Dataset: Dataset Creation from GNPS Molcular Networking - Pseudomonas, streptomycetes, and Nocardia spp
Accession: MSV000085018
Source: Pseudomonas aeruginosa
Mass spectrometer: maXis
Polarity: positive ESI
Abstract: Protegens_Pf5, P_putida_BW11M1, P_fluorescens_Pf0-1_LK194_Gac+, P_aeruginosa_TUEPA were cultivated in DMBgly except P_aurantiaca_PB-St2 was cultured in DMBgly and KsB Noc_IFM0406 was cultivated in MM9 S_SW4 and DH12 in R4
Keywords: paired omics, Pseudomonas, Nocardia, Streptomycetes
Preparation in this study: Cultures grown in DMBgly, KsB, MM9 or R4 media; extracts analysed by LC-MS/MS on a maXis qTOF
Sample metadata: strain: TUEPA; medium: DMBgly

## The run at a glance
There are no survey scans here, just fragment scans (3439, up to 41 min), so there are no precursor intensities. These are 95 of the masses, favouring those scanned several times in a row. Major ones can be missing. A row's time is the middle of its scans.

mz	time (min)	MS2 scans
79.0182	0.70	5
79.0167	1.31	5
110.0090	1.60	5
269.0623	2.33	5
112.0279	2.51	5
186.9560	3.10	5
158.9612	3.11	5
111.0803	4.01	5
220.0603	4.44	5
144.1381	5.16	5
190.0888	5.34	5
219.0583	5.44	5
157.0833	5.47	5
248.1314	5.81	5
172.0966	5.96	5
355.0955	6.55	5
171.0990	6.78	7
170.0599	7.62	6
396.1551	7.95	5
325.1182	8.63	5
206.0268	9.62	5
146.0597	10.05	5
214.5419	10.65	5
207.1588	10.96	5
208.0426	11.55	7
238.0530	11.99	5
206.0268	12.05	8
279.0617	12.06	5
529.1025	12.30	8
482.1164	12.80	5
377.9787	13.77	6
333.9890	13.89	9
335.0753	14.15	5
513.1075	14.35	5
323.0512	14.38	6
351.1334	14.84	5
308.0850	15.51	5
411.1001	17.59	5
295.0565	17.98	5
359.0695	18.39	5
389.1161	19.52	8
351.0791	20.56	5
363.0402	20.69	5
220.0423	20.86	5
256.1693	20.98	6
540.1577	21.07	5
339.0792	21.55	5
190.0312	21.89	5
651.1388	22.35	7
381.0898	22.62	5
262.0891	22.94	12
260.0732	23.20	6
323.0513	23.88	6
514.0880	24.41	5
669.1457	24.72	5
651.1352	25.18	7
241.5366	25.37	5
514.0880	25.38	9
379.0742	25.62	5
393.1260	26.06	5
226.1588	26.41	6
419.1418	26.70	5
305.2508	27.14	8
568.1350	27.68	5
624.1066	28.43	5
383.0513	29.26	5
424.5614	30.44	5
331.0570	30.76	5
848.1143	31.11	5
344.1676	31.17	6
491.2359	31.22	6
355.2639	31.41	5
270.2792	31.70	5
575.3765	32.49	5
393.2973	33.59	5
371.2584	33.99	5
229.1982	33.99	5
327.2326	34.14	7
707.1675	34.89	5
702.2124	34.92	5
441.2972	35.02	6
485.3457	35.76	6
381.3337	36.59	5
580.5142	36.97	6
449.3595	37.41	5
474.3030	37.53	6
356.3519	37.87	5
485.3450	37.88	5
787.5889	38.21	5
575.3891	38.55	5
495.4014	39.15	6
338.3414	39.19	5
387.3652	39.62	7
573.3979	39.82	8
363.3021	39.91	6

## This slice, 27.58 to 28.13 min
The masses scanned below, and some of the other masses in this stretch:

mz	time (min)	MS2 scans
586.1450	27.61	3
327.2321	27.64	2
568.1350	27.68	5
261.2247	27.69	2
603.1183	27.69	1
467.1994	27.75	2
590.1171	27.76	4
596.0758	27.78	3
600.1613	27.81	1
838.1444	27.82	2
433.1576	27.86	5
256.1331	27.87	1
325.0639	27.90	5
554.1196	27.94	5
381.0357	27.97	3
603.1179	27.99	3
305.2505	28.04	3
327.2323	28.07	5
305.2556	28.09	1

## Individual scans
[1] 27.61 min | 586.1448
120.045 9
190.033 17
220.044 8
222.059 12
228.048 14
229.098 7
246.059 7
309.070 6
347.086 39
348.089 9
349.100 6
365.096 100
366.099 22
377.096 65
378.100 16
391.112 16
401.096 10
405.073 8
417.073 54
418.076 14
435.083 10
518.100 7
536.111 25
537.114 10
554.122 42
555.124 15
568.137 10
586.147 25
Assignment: Best formula C20H21F2N9O10 as [M+H]+; not identified further.
Annotated peaks: 586.147 = C20H22F2N9O10+ precursor | 568.137 = C20H20F2N9O9+ (H2O lost) | 554.122 = C19H18F2N9O9+ (CH4O lost) | 536.111 = C19H16F2N9O8+ | 518.100 = C19H14F2N9O7+

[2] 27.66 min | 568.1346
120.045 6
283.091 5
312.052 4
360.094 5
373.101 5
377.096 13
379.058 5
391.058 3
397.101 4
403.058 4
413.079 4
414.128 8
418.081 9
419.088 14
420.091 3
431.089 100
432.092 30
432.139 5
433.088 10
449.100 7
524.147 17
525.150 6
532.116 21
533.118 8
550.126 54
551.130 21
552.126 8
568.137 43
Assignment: Ion formula probably C31H26N3O4S2+. Confidence 0.61.
Annotated peaks: 568.137 = C31H26N3O4S2+ precursor | 550.126 = C31H24N3O3S2+ (H2O lost) | 532.116 = C31H22N3O2S2+ (2 H2O lost) | 524.147 = C30H26N3O2S2+ (CO2 lost) | 449.100 = C24H21N2O3S2+ (C7H5NO lost) | 433.088 = C26H15N3O2S+• | 432.139 = C24H22N3O3S+ (C7H4OS lost) | 431.089 = C24H19N2O2S2+ (C7H7NO2 lost) | 419.088 = C23H19N2O2S2+ (C8H7NO2 lost) | 414.128 = C24H20N3O2S+ (C7H6O2S lost) | 397.101 = C24H17N2O2S+ (C7H9NO2S lost) | 312.052 = C17H14NOS2+ | 120.045 = C7H6NO+

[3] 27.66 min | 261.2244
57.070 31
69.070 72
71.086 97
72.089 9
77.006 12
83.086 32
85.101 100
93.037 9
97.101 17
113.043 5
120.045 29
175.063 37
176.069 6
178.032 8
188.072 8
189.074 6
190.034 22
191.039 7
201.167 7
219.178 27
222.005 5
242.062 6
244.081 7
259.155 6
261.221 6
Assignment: Ion C15H33OS+, likely [M+H]+ of C15H32OS; structure open. Confidence 0.93.
Annotated peaks: 219.178 = C12H27OS+ (C3H6 lost) | 201.167 = C12H25S+ (C3H8O lost) | 97.101 = C7H13+ | 93.037 = C3H9OS+ (C12H24 lost) | 85.101 = C6H13+ (C9H20OS lost) | 83.086 = C6H11+ | 77.006 = C2H5OS+ (C13H28 lost) | 71.086 = C5H11+ (C10H22OS lost) | 69.070 = C5H9+ | 57.070 = C4H9+
Candidates for C15H32OS [M+H]+, with the chance of each: 0.21 1-propylsulfinyldodecane, CCCCCCCCCCCCS(=O)CCC | 0.79 other

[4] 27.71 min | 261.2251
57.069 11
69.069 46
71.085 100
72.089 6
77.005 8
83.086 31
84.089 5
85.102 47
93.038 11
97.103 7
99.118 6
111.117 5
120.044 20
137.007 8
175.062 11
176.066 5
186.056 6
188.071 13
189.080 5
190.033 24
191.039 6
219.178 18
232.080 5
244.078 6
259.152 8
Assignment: Ion C15H33OS+, likely [M+H]+ of C15H32OS; structure open. Confidence 0.93.
Annotated peaks: 219.178 = C12H27OS+ (C3H6 lost) | 111.117 = C8H15+ | 99.118 = C7H15+ (C8H18OS lost) | 93.038 = C3H9OS+ (C12H24 lost) | 85.102 = C6H13+ (C9H20OS lost) | 83.086 = C6H11+ | 71.085 = C5H11+ (C10H22OS lost) | 69.069 = C5H9+ | 57.069 = C4H9+
Candidates for C15H32OS [M+H]+, with the chance of each: 0.21 1-propylsulfinyldodecane, CCCCCCCCCCCCS(=O)CCC | 0.79 other

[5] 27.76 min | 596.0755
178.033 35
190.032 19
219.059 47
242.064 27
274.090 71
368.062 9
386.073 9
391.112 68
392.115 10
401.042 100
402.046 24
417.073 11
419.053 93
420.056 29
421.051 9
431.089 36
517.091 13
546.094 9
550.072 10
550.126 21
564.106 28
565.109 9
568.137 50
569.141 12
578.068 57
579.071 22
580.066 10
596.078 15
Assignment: Precursor loses H2O to 578.068, CH2O2 to 550.072.

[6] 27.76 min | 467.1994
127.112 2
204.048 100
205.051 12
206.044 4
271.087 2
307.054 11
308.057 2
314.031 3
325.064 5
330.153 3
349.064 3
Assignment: Ion formula probably C26H31N2O4S+. Confidence 0.51.
Annotated peaks: 325.064 = C17H13N2O3S+ (C9H18O lost) | 307.054 = C17H11N2O2S+ (C9H20O2 lost) | 206.044 = C10H8NO4+ | 204.048 = C11H10NOS+

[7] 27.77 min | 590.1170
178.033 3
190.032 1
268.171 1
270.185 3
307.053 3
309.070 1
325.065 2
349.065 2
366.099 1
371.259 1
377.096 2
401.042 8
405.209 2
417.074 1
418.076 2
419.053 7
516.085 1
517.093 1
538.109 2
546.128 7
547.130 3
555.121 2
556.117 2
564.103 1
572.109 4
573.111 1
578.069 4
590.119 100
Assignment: Precursor loses H2O to 572.109, CO2 to 546.128. Formula candidates: C23H28NO15S+, score 0.40.

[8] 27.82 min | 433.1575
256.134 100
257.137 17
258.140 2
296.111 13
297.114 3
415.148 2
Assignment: Formula candidates: C25H25N2O3S+, score 0.84. If right, neutral C25H24N2O3S, [M+H]+. Under C25H25N2O3S+: assigned ions: 296.111 C18H18NOS+, 256.134 C16H18NO2+.

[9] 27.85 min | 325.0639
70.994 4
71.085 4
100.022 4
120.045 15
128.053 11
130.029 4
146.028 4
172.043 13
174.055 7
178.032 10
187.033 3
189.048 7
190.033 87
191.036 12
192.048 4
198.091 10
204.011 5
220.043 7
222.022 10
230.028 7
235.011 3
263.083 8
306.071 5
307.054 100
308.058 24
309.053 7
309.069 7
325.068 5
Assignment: Ion formula probably C17H13N2O3S+. Confidence 0.83.
Annotated peaks: 325.068 = C17H13N2O3S+ precursor | 307.054 = C17H11N2O2S+ (H2O lost) | 263.083 = C16H11N2O2+ (CH2OS lost) | 222.022 = C10H8NO3S+ (C7H5N lost) | 220.043 = C11H10NO2S+ (C6H3NO lost) | 204.011 = C10H6NO2S+ (C7H7NO lost) | 189.048 = C10H9N2S+ (C7H4O3 lost) | 178.032 = C9H8NOS+ (C8H5NO2 lost) | 174.055 = C10H8NO2+ (C7H5NOS lost) | 120.045 = C7H6NO+ | 100.022 = C4H6NS+ | 70.994 = C3H3S+

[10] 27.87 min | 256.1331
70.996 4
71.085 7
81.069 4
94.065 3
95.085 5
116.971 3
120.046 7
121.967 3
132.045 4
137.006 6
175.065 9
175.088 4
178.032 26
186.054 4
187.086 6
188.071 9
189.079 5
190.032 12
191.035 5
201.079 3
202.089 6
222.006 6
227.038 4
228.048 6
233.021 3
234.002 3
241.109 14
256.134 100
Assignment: Ion formula probably C16H18NO2+.

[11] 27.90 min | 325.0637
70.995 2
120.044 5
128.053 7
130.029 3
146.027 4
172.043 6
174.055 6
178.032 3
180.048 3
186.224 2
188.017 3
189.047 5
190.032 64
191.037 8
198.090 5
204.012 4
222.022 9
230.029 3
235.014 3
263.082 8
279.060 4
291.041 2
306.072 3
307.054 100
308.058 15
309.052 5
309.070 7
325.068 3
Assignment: Ion formula probably C17H13N2O3S+. Confidence 0.83.
Annotated peaks: 325.068 = C17H13N2O3S+ precursor | 307.054 = C17H11N2O2S+ (H2O lost) | 263.082 = C16H11N2O2+ (CH2OS lost) | 222.022 = C10H8NO3S+ (C7H5N lost) | 204.012 = C10H6NO2S+ (C7H7NO lost) | 189.047 = C10H9N2S+ (C7H4O3 lost) | 174.055 = C10H8NO2+ (C7H5NOS lost) | 120.044 = C7H6NO+

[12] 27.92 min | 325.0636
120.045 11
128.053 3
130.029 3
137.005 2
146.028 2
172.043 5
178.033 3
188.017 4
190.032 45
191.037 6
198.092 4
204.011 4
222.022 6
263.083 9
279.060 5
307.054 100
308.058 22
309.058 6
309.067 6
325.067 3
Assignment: Ion C17H13N2O3S+, likely [M+H]+ of C17H12N2O3S; structure open. Confidence 0.73.
Annotated peaks: 325.067 = C17H13N2O3S+ precursor | 307.054 = C17H11N2O2S+ (H2O lost) | 279.060 = C16H11N2OS+ (CH2O2 lost) | 263.083 = C16H11N2O2+ (CH2OS lost) | 222.022 = C10H8NO3S+ (C7H5N lost) | 120.045 = C7H6NO+
Candidates for C17H12N2O3S [M+H]+, with the chance of each: 0.12 O=C(O)c1ccccc1N=Cc1csc(-c2ccccc2O)n1 (in silico) | 0.88 other

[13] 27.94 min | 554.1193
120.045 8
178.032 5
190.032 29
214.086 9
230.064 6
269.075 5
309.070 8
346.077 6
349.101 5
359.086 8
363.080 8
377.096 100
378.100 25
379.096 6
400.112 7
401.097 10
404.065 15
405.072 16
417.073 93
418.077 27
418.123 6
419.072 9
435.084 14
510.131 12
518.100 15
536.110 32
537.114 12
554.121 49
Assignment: Precursor loses H2O to 536.110, 2 H2O to 518.100, CO2 to 510.131.

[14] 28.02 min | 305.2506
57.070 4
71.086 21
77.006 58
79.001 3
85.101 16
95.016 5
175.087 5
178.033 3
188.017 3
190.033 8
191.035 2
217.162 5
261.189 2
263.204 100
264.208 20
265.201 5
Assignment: Ion C17H37O2S+, likely [M+H]+ of C17H36O2S; structure open. Confidence 0.73.
Annotated peaks: 263.204 = C14H31O2S+ (C3H6 lost) | 217.162 = C12H25OS+ (C5H12O lost) | 95.016 = C2H7O2S+ | 85.101 = C6H13+ | 77.006 = C2H5OS+ | 71.086 = C5H11+ | 57.070 = C4H9+
Candidates for C17H36O2S [M+H]+, with the chance of each: 0.16 CCCCCCCCCCCCS(=O)CCOC(C)C (in silico) | 0.84 other

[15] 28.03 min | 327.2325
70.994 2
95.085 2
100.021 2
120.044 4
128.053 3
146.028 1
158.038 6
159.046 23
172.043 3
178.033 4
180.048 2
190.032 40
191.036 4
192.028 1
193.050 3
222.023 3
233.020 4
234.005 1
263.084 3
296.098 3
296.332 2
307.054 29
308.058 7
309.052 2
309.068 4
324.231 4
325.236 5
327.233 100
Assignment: Elutes with scan 14, and the two masses fit one molecule, C17H36O2S, as [M+H]+ there and [M+Na]+ here. The ion is then C17H36NaO2S+.

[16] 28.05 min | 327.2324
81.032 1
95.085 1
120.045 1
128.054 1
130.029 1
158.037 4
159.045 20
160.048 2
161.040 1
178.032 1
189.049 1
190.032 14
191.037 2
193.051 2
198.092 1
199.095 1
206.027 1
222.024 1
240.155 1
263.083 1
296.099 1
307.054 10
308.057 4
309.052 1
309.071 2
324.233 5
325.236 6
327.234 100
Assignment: Elutes with scan 14, and together they fit one molecule, C17H36O2S, as [M+H]+ there and [M+Na]+ here. The ion is then C17H36NaO2S+.

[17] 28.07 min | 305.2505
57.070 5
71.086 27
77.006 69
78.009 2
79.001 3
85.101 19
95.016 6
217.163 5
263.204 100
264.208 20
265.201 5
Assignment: Ion C17H37O2S+, likely [M+H]+ of C17H36O2S; structure open. Confidence 0.73.
Annotated peaks: 263.204 = C14H31O2S+ (C3H6 lost) | 217.163 = C12H25OS+ (C5H12O lost) | 95.016 = C2H7O2S+ | 85.101 = C6H13+ | 77.006 = C2H5OS+ | 71.086 = C5H11+ | 57.070 = C4H9+
Candidates for C17H36O2S [M+H]+, with the chance of each: 0.16 CCCCCCCCCCCCS(=O)CCOC(C)C (in silico) | 0.84 other

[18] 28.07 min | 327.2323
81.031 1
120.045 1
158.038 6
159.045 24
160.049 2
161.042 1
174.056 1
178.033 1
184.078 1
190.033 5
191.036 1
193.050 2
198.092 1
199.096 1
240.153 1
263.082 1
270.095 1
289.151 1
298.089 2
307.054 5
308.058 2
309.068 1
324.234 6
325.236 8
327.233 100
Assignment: Appears at about the same time as scan 14, and the two masses fit one molecule, C17H36O2S, as [M+H]+ there and [M+Na]+ here. The ion is then C17H36NaO2S+.
Annotated peaks: 327.233 = C17H36NaO2S+ precursor | 159.045 = C5H12NaO2S+ (C12H24 lost)

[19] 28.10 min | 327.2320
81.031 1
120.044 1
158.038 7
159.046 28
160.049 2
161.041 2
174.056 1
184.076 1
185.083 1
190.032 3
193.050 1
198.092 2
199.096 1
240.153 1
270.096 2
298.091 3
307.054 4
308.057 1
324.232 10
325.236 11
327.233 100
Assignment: Elutes with scan 14, and the two masses fit one molecule, C17H36O2S, as [M+H]+ there and [M+Na]+ here. The ion is then C17H36NaO2S+.
Annotated peaks: 327.233 = C17H36NaO2S+ precursor | 159.046 = C5H12NaO2S+ (C12H24 lost)

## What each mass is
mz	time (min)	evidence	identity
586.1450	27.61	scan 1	probably C20H21F2N9O10 [M+H]+
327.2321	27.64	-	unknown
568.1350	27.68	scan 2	tentatively C31H26N3O4S2+
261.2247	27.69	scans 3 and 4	probably C15H32OS [M+H]+
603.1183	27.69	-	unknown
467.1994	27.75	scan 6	tentatively C26H31N2O4S+
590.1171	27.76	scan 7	unknown
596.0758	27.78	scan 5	unknown
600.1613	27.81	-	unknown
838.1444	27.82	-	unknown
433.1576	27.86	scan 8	unknown
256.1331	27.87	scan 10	tentatively C16H18NO2+
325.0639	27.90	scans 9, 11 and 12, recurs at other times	probably C17H12N2O3S [M+H]+ (perhaps background, or a peak's tail)
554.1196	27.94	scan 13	unknown
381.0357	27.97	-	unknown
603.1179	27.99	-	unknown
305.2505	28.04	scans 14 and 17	probably C17H36O2S [M+H]+
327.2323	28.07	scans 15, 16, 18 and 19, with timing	probably [M+Na]+ of the molecule that gives 305.2505 (C17H36O2S)
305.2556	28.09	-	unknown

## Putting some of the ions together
- At 28.04 min, 2 masses probably come from one molecule, C17H36O2S: 305.2505 [M+H]+ and 327.2323 [M+Na]+.